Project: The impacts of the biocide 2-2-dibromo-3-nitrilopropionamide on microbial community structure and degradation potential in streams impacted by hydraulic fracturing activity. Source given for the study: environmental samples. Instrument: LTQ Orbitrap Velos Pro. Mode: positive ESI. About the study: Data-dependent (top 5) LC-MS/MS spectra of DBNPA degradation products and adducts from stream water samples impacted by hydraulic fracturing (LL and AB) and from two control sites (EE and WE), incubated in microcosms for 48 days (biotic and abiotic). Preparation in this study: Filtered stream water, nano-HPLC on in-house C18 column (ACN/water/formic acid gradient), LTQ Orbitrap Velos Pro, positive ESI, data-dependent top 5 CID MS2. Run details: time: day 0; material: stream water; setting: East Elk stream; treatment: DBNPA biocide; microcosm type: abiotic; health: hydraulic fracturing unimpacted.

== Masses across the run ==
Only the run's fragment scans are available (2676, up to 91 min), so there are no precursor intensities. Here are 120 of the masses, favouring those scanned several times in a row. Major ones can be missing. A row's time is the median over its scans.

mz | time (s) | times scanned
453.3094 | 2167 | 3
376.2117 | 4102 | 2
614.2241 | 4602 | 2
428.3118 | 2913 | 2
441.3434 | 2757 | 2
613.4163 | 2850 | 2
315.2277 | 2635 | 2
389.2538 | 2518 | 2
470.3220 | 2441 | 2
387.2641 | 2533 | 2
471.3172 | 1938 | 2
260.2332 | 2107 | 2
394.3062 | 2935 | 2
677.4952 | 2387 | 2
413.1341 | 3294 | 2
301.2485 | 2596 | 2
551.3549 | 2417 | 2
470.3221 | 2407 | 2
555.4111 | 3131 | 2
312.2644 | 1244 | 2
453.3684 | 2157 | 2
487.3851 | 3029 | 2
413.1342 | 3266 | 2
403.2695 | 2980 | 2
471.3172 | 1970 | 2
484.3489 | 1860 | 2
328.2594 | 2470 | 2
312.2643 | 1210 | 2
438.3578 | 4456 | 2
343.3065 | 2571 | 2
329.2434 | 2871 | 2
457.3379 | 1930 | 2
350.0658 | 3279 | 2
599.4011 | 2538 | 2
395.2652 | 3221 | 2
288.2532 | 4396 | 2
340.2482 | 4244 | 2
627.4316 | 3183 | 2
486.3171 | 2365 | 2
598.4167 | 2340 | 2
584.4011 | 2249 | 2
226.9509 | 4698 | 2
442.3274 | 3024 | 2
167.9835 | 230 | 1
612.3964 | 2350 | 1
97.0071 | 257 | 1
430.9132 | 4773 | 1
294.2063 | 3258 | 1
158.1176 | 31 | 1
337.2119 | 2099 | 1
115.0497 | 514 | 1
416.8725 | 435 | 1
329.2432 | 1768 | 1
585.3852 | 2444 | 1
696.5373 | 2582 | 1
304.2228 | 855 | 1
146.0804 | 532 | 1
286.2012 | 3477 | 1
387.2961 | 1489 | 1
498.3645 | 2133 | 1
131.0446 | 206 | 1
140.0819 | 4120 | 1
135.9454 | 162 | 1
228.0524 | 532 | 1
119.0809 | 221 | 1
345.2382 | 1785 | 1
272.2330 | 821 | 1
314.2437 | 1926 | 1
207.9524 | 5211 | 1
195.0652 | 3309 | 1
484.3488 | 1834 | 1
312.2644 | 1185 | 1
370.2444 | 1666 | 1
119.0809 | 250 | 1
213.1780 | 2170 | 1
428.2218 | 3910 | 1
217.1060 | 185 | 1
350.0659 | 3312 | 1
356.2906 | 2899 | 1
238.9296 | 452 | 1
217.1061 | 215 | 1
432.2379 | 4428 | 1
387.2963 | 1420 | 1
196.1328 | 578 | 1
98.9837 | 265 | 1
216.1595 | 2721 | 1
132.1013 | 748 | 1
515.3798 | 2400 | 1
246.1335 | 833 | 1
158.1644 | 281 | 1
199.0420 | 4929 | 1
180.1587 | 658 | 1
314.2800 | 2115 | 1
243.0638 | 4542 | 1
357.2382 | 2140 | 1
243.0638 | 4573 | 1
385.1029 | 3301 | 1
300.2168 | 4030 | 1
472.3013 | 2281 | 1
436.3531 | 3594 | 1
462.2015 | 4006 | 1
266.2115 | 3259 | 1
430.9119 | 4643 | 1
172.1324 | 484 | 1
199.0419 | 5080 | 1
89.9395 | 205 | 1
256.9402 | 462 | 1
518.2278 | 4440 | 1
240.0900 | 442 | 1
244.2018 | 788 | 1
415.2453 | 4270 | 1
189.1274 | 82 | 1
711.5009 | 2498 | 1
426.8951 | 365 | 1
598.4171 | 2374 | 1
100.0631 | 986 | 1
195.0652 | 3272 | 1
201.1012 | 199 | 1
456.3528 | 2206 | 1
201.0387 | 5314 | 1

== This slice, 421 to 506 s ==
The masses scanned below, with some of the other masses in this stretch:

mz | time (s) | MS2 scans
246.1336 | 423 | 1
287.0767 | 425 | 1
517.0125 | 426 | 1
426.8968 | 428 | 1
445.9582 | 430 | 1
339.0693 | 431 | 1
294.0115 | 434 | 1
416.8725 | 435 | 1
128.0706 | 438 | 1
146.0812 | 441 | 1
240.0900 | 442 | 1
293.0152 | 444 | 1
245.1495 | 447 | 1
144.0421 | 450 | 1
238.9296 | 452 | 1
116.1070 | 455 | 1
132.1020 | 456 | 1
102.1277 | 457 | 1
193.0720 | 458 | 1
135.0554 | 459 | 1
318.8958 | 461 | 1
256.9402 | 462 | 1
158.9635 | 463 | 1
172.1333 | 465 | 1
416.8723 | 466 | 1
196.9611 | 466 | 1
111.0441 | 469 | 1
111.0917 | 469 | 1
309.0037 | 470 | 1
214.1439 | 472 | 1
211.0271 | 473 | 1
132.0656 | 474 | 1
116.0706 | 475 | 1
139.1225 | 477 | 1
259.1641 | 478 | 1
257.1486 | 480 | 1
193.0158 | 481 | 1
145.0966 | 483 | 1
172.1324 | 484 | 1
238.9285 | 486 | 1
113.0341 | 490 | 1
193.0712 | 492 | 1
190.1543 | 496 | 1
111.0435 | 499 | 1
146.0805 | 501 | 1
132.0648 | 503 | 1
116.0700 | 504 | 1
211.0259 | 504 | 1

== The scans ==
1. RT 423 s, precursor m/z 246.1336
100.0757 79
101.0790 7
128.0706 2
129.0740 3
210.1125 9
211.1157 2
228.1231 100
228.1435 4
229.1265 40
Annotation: C11H20NO5+; most likely C11H19NO5 as [M+H]+. No structure assigned.
Fragment ions: 228.1231 C11H18NO4+ (H2O lost); 210.1125 C11H16NO3+ (2 H2O lost); 100.0757 C5H10NO+

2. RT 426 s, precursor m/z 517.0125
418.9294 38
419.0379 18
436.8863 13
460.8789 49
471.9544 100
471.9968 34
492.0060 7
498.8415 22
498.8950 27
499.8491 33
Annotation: Losses from the precursor: C2H7N to 471.9544, H3PO4 to 419.0379.

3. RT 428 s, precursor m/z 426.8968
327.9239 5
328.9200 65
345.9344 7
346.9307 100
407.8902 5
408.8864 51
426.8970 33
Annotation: Reads as inorganic or metal-containing ion.

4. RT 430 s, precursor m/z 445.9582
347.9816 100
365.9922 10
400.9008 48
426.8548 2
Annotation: Reads as inorganic or metal-containing ion.

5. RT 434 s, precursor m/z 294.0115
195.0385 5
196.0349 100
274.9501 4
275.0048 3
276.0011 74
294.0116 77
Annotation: Losses from the precursor: H2O to 276.0011, H3PO4 to 196.0349. Candidate ion formulas, none certain: C7H9N3O8P+, score 0.28.

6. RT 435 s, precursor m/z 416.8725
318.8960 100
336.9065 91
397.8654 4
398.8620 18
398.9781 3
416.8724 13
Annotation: Reads as inorganic or metal-containing ion.

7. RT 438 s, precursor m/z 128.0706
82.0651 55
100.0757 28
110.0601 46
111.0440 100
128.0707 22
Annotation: Ion formula C6H10NO2+; adduct and structure open.
Fragment ions: 128.0707 C6H10NO2+ precursor; 111.0440 C6H7O2+ (NH3 lost); 110.0601 C6H8NO+ (H2O lost); 100.0757 C5H10NO+ (CO lost); 82.0651 C5H8N+ (CH2O2 lost)

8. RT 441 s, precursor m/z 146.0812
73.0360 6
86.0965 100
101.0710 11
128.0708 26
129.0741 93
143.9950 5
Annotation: C6H12NO3+; most likely C6H11NO3 as [M+H]+. No structure assigned.
Fragment ions: 128.0708 C6H10NO2+ (H2O lost)
Chance of each structure for C6H11NO3 [M+H]+: 0.14 4-acetamidobutanoate, CC(=O)NCCCC(=O)O; 0.86 something else

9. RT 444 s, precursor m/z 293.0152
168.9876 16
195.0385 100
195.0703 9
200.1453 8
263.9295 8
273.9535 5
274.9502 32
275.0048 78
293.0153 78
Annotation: Losses from the precursor: H2O to 275.0048, H3PO4 to 195.0385.

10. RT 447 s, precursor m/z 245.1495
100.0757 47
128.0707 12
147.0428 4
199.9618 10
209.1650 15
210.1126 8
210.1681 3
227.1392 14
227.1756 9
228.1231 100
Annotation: Ion formula C11H21N2O4+; adduct and structure open.
Fragment ions: 228.1231 C11H18NO4+ (NH3 lost); 227.1392 C11H19N2O3+ (H2O lost); 210.1126 C11H16NO3+ (H2O + NH3 lost); 128.0707 C6H10NO2+; 100.0757 C5H10NO+

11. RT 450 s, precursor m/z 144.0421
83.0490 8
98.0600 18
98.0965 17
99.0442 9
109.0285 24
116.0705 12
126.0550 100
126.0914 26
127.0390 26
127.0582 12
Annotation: No confident match or formula.

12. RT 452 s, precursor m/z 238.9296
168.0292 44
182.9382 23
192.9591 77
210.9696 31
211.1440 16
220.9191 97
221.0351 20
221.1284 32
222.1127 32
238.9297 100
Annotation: Reads as inorganic or metal-containing ion. A better scan would help confirm this.

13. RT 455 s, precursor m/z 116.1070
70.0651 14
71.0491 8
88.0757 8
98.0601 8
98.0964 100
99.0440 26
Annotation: Ion formula C6H14NO+; adduct and structure open.
Fragment ions: 98.0964 C6H12N+ (H2O lost); 88.0757 C4H10NO+ (C2H4 lost); 71.0491 C4H7O+ (C2H7N lost); 70.0651 C4H8N+ (C2H6O lost)

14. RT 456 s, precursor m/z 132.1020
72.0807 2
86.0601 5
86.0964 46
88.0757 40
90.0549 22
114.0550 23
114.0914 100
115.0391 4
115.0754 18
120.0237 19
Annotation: Best ion formula, uncertain: C6H14NO2+. This spectrum alone may not be enough to confirm it.
Fragment ions: 115.0754 C6H11O2+ (NH3 lost); 114.0914 C6H12NO+ (H2O lost); 90.0549 C3H8NO2+ (C3H6 lost); 88.0757 C4H10NO+ (C2H4O lost); 86.0964 C5H12N+ (CH2O2 lost); 86.0601 C4H8NO+ (C2H6O lost)

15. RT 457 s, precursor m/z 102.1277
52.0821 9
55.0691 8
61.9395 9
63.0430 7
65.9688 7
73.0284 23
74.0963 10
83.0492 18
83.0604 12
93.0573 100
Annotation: Best ion formula, uncertain: C6H16N+. Some main peaks are unassigned, so the spectrum may be mixed.

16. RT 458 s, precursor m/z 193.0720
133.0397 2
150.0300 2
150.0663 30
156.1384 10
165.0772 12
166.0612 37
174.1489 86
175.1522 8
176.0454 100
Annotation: C8H9N4O2+; most likely C8H8N4O2 as [M+H]+. No structure assigned.
Fragment ions: 176.0454 C8H6N3O2+ (NH3 lost); 166.0612 C7H8N3O2+ (HCN lost); 165.0772 C7H9N4O+ (CO lost); 150.0663 C7H8N3O+ (HNCO lost)

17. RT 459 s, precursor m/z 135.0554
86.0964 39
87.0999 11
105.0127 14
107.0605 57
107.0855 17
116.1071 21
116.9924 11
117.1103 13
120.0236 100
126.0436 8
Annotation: Best ion formula, uncertain: C7H7N2O+. Some main peaks are unassigned, so the spectrum may be mixed.

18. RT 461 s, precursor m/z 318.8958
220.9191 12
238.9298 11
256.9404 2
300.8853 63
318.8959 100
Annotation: Reads as inorganic or metal-containing ion.

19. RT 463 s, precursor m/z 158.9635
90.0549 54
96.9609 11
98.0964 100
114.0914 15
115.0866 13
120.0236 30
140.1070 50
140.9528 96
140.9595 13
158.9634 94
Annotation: Reads as salt cluster ion. A better scan would help confirm this.

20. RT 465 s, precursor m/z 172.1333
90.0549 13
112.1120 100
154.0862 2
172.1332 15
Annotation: C9H18NO2+; most likely C9H17NO2 as [M+H]+. No structure assigned.
Fragment ions: 172.1332 C9H18NO2+ precursor; 112.1120 C7H14N+ (C2H4O2 lost); 90.0549 C3H8NO2+ (C6H10 lost)

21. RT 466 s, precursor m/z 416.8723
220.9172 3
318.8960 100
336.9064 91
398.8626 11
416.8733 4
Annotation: Reads as inorganic or metal-containing ion.

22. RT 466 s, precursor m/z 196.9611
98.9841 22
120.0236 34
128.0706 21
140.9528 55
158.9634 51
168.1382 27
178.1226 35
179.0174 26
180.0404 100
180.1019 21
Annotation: Losses from the precursor: H3PO4 to 98.9841.

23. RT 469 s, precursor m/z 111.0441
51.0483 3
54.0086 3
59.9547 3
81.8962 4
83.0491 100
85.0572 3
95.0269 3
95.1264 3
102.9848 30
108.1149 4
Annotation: Ion formula C6H7O2+; adduct and structure open. A better scan would help confirm this.
Fragment ions: 83.0491 C5H7O+ (CO lost)
Chance of each structure for C6H6O2 [M+H]+: 0.12 5-Methylfurfural, Cc1ccc(C=O)o1; 0.05 Resorcinol, Oc1cccc(O)c1; 0.04 Catechol, Oc1ccccc1O; 0.03 5-methylfuran-3-carbaldehyde, Cc1cc(C=O)co1; 0.76 something else

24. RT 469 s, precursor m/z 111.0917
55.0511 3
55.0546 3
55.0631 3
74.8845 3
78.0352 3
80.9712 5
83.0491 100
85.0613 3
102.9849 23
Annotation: Best ion formula, uncertain: C6H11N2+. Some main peaks are unassigned, so the spectrum may be mixed.

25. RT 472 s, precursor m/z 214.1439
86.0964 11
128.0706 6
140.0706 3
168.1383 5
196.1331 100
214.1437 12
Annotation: C11H20NO3+; most likely C11H19NO3 as [M+H]+. No structure assigned.
Fragment ions: 214.1437 C11H20NO3+ precursor; 196.1331 C11H18NO2+ (H2O lost); 168.1383 C10H18NO+ (CH2O2 lost); 128.0706 C6H10NO2+ (C5H10O lost); 86.0964 C5H12N+

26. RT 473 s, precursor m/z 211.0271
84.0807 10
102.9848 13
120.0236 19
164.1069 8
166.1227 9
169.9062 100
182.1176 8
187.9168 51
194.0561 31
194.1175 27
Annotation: Reads as inorganic or metal-containing ion.

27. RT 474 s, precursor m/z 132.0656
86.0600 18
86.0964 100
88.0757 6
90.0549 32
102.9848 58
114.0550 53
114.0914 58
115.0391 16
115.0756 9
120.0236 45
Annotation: C5H10NO3+; most likely C5H9NO3 as [M+H]+. No structure assigned. Some main peaks are unassigned, so the spectrum may be mixed.

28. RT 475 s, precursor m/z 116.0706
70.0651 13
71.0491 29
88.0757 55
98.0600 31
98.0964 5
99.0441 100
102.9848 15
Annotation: Ion formula C5H10NO2+; adduct and structure open.
Fragment ions: 99.0441 C5H7O2+ (NH3 lost); 98.0600 C5H8NO+ (H2O lost); 88.0757 C4H10NO+ (CO lost); 71.0491 C4H7O+ (CH3NO lost); 70.0651 C4H8N+ (CH2O2 lost)

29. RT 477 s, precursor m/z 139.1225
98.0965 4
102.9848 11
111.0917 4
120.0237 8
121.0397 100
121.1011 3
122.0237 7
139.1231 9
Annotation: Best ion formula, uncertain: C8H15N2+. A better scan would help confirm this. Some main peaks are unassigned, so the spectrum may be mixed.

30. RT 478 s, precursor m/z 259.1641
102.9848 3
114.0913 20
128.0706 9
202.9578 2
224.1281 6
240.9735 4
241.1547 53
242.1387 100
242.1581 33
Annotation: C12H23N2O4+; most likely C12H22N2O4 as [M+H]+. No structure assigned.
Fragment ions: 242.1387 C12H20NO4+ (NH3 lost); 241.1547 C12H21N2O3+ (H2O lost); 224.1281 C12H18NO3+ (H2O + NH3 lost); 128.0706 C6H10NO2+; 114.0913 C6H12NO+
Chance of each structure for C12H22N2O4 [M+H]+: 0.12 NC(=O)CCCCC(=O)NCCCCCC(=O)O (in silico); 0.88 something else

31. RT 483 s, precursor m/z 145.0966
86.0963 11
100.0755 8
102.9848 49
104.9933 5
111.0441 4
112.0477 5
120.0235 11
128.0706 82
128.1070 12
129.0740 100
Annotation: C6H13N2O2+; most likely C6H12N2O2 as [M+H]+. No structure assigned. Some main peaks are unassigned, so the spectrum may be mixed.

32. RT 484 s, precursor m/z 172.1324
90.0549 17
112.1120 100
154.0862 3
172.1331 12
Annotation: C9H18NO2+; most likely C9H17NO2 as [M+H]+. No structure assigned.
Fragment ions: 172.1331 C9H18NO2+ precursor; 112.1120 C7H14N+ (C2H4O2 lost); 90.0549 C3H8NO2+ (C6H10 lost)

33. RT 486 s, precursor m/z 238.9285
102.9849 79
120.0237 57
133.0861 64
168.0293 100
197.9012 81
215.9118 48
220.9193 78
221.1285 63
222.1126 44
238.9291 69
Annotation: Losses from the precursor: H2O to 220.9193.

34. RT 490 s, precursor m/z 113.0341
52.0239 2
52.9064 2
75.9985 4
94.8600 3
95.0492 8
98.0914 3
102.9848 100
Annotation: C4H5N2O2+; most likely C4H4N2O2 as [M+H]+. No structure assigned. Some main peaks are unassigned, so the spectrum may be mixed.

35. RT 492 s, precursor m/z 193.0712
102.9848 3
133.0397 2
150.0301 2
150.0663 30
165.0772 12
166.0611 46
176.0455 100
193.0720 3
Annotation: C8H9N4O2+; most likely C8H8N4O2 as [M+H]+. No structure assigned.
Fragment ions: 193.0720 C8H9N4O2+ precursor; 176.0455 C8H6N3O2+ (NH3 lost); 166.0611 C7H8N3O2+ (HCN lost); 165.0772 C7H9N4O+ (CO lost); 150.0663 C7H8N3O+ (HNCO lost)

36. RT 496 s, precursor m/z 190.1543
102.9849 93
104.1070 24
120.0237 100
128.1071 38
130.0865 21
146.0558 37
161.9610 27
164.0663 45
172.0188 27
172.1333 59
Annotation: Low-mass fragments fit 104.1070 C5H14NO+.

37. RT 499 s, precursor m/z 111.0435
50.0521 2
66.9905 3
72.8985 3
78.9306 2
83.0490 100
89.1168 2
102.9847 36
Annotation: Best ion formula, uncertain: C6H7O2+.
Fragment ions: 83.0490 C5H7O+ (CO lost)

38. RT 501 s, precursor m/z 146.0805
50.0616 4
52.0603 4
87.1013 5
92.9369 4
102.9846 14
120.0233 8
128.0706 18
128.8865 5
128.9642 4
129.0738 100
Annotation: Ion formula C6H12NO3+; adduct and structure open. A better scan would help confirm this. Some main peaks are unassigned, so the spectrum may be mixed.

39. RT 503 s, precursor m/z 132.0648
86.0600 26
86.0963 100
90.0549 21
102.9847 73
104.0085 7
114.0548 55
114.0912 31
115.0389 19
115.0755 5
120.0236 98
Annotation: C5H10NO3+; most likely C5H9NO3 as [M+H]+. No structure assigned. Some main peaks are unassigned, so the spectrum may be mixed.

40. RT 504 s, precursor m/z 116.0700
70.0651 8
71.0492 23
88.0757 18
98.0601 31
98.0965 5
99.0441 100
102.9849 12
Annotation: Ion formula C5H10NO2+; adduct and structure open.
Fragment ions: 99.0441 C5H7O2+ (NH3 lost); 98.0601 C5H8NO+ (H2O lost); 88.0757 C4H10NO+ (CO lost); 71.0492 C4H7O+ (CH3NO lost); 70.0651 C4H8N+ (CH2O2 lost)

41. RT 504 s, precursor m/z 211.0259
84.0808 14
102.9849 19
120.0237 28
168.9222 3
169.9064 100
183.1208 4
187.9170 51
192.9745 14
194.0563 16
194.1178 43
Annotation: Reads as inorganic or metal-containing ion.

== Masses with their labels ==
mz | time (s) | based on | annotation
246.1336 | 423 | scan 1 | probably C11H19NO5 [M+H]+
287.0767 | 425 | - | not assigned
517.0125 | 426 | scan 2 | not assigned
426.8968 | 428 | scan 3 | probably an inorganic or metal-containing ion
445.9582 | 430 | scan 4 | probably an inorganic or metal-containing ion
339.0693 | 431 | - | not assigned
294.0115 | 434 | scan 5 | not assigned
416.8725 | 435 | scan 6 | probably an inorganic or metal-containing ion
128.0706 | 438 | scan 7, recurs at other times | C6H10NO2+ (perhaps background, or a peak's tail)
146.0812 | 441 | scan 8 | probably C6H11NO3 [M+H]+
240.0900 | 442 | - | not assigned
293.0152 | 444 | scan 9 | not assigned
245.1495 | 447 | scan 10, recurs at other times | C11H21N2O4+ (perhaps background, or a peak's tail)
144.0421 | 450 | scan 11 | not assigned
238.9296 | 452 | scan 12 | probably an inorganic or metal-containing ion
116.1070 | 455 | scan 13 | C6H14NO+
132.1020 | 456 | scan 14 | tentatively C6H14NO2+
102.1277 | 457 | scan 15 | tentatively C6H16N+ (the spectrum may be mixed)
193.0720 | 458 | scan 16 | probably C8H8N4O2 [M+H]+
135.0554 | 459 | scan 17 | tentatively C7H7N2O+ (the spectrum may be mixed)
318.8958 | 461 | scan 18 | probably an inorganic or metal-containing ion
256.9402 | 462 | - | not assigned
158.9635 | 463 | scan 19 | probably a salt cluster ion
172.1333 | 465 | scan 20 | probably C9H17NO2 [M+H]+
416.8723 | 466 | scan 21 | probably an inorganic or metal-containing ion
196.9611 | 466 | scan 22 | not assigned
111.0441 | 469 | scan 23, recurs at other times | probably C6H7O2+ (perhaps background, or a peak's tail)
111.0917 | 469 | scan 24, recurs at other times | tentatively C6H11N2+ (the spectrum may be mixed) (perhaps background, or a peak's tail)
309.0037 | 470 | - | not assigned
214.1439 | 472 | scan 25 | probably C11H19NO3 [M+H]+
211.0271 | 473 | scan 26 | probably an inorganic or metal-containing ion
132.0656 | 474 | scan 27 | probably C5H9NO3 [M+H]+ (the spectrum may be mixed)
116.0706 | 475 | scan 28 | C5H10NO2+
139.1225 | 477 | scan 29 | tentatively C8H15N2+ (the spectrum may be mixed)
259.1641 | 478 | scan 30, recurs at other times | probably C12H22N2O4 [M+H]+ (perhaps background, or a peak's tail)
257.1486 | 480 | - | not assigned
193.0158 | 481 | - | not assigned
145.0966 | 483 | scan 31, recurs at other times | probably C6H12N2O2 [M+H]+ (the spectrum may be mixed) (perhaps background, or a peak's tail)
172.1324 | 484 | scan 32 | probably C9H17NO2 [M+H]+
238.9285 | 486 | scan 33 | not assigned
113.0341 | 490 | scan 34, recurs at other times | probably C4H4N2O2 [M+H]+ (the spectrum may be mixed) (perhaps background, or a peak's tail)
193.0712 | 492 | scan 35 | probably C8H8N4O2 [M+H]+
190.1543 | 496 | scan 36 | not assigned
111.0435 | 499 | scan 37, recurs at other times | tentatively C6H7O2+ (perhaps background, or a peak's tail)
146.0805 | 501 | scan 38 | probably C6H12NO3+ (the spectrum may be mixed)
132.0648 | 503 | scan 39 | probably C5H9NO3 [M+H]+ (the spectrum may be mixed)
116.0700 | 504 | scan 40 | C5H10NO2+
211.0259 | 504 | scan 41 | probably an inorganic or metal-containing ion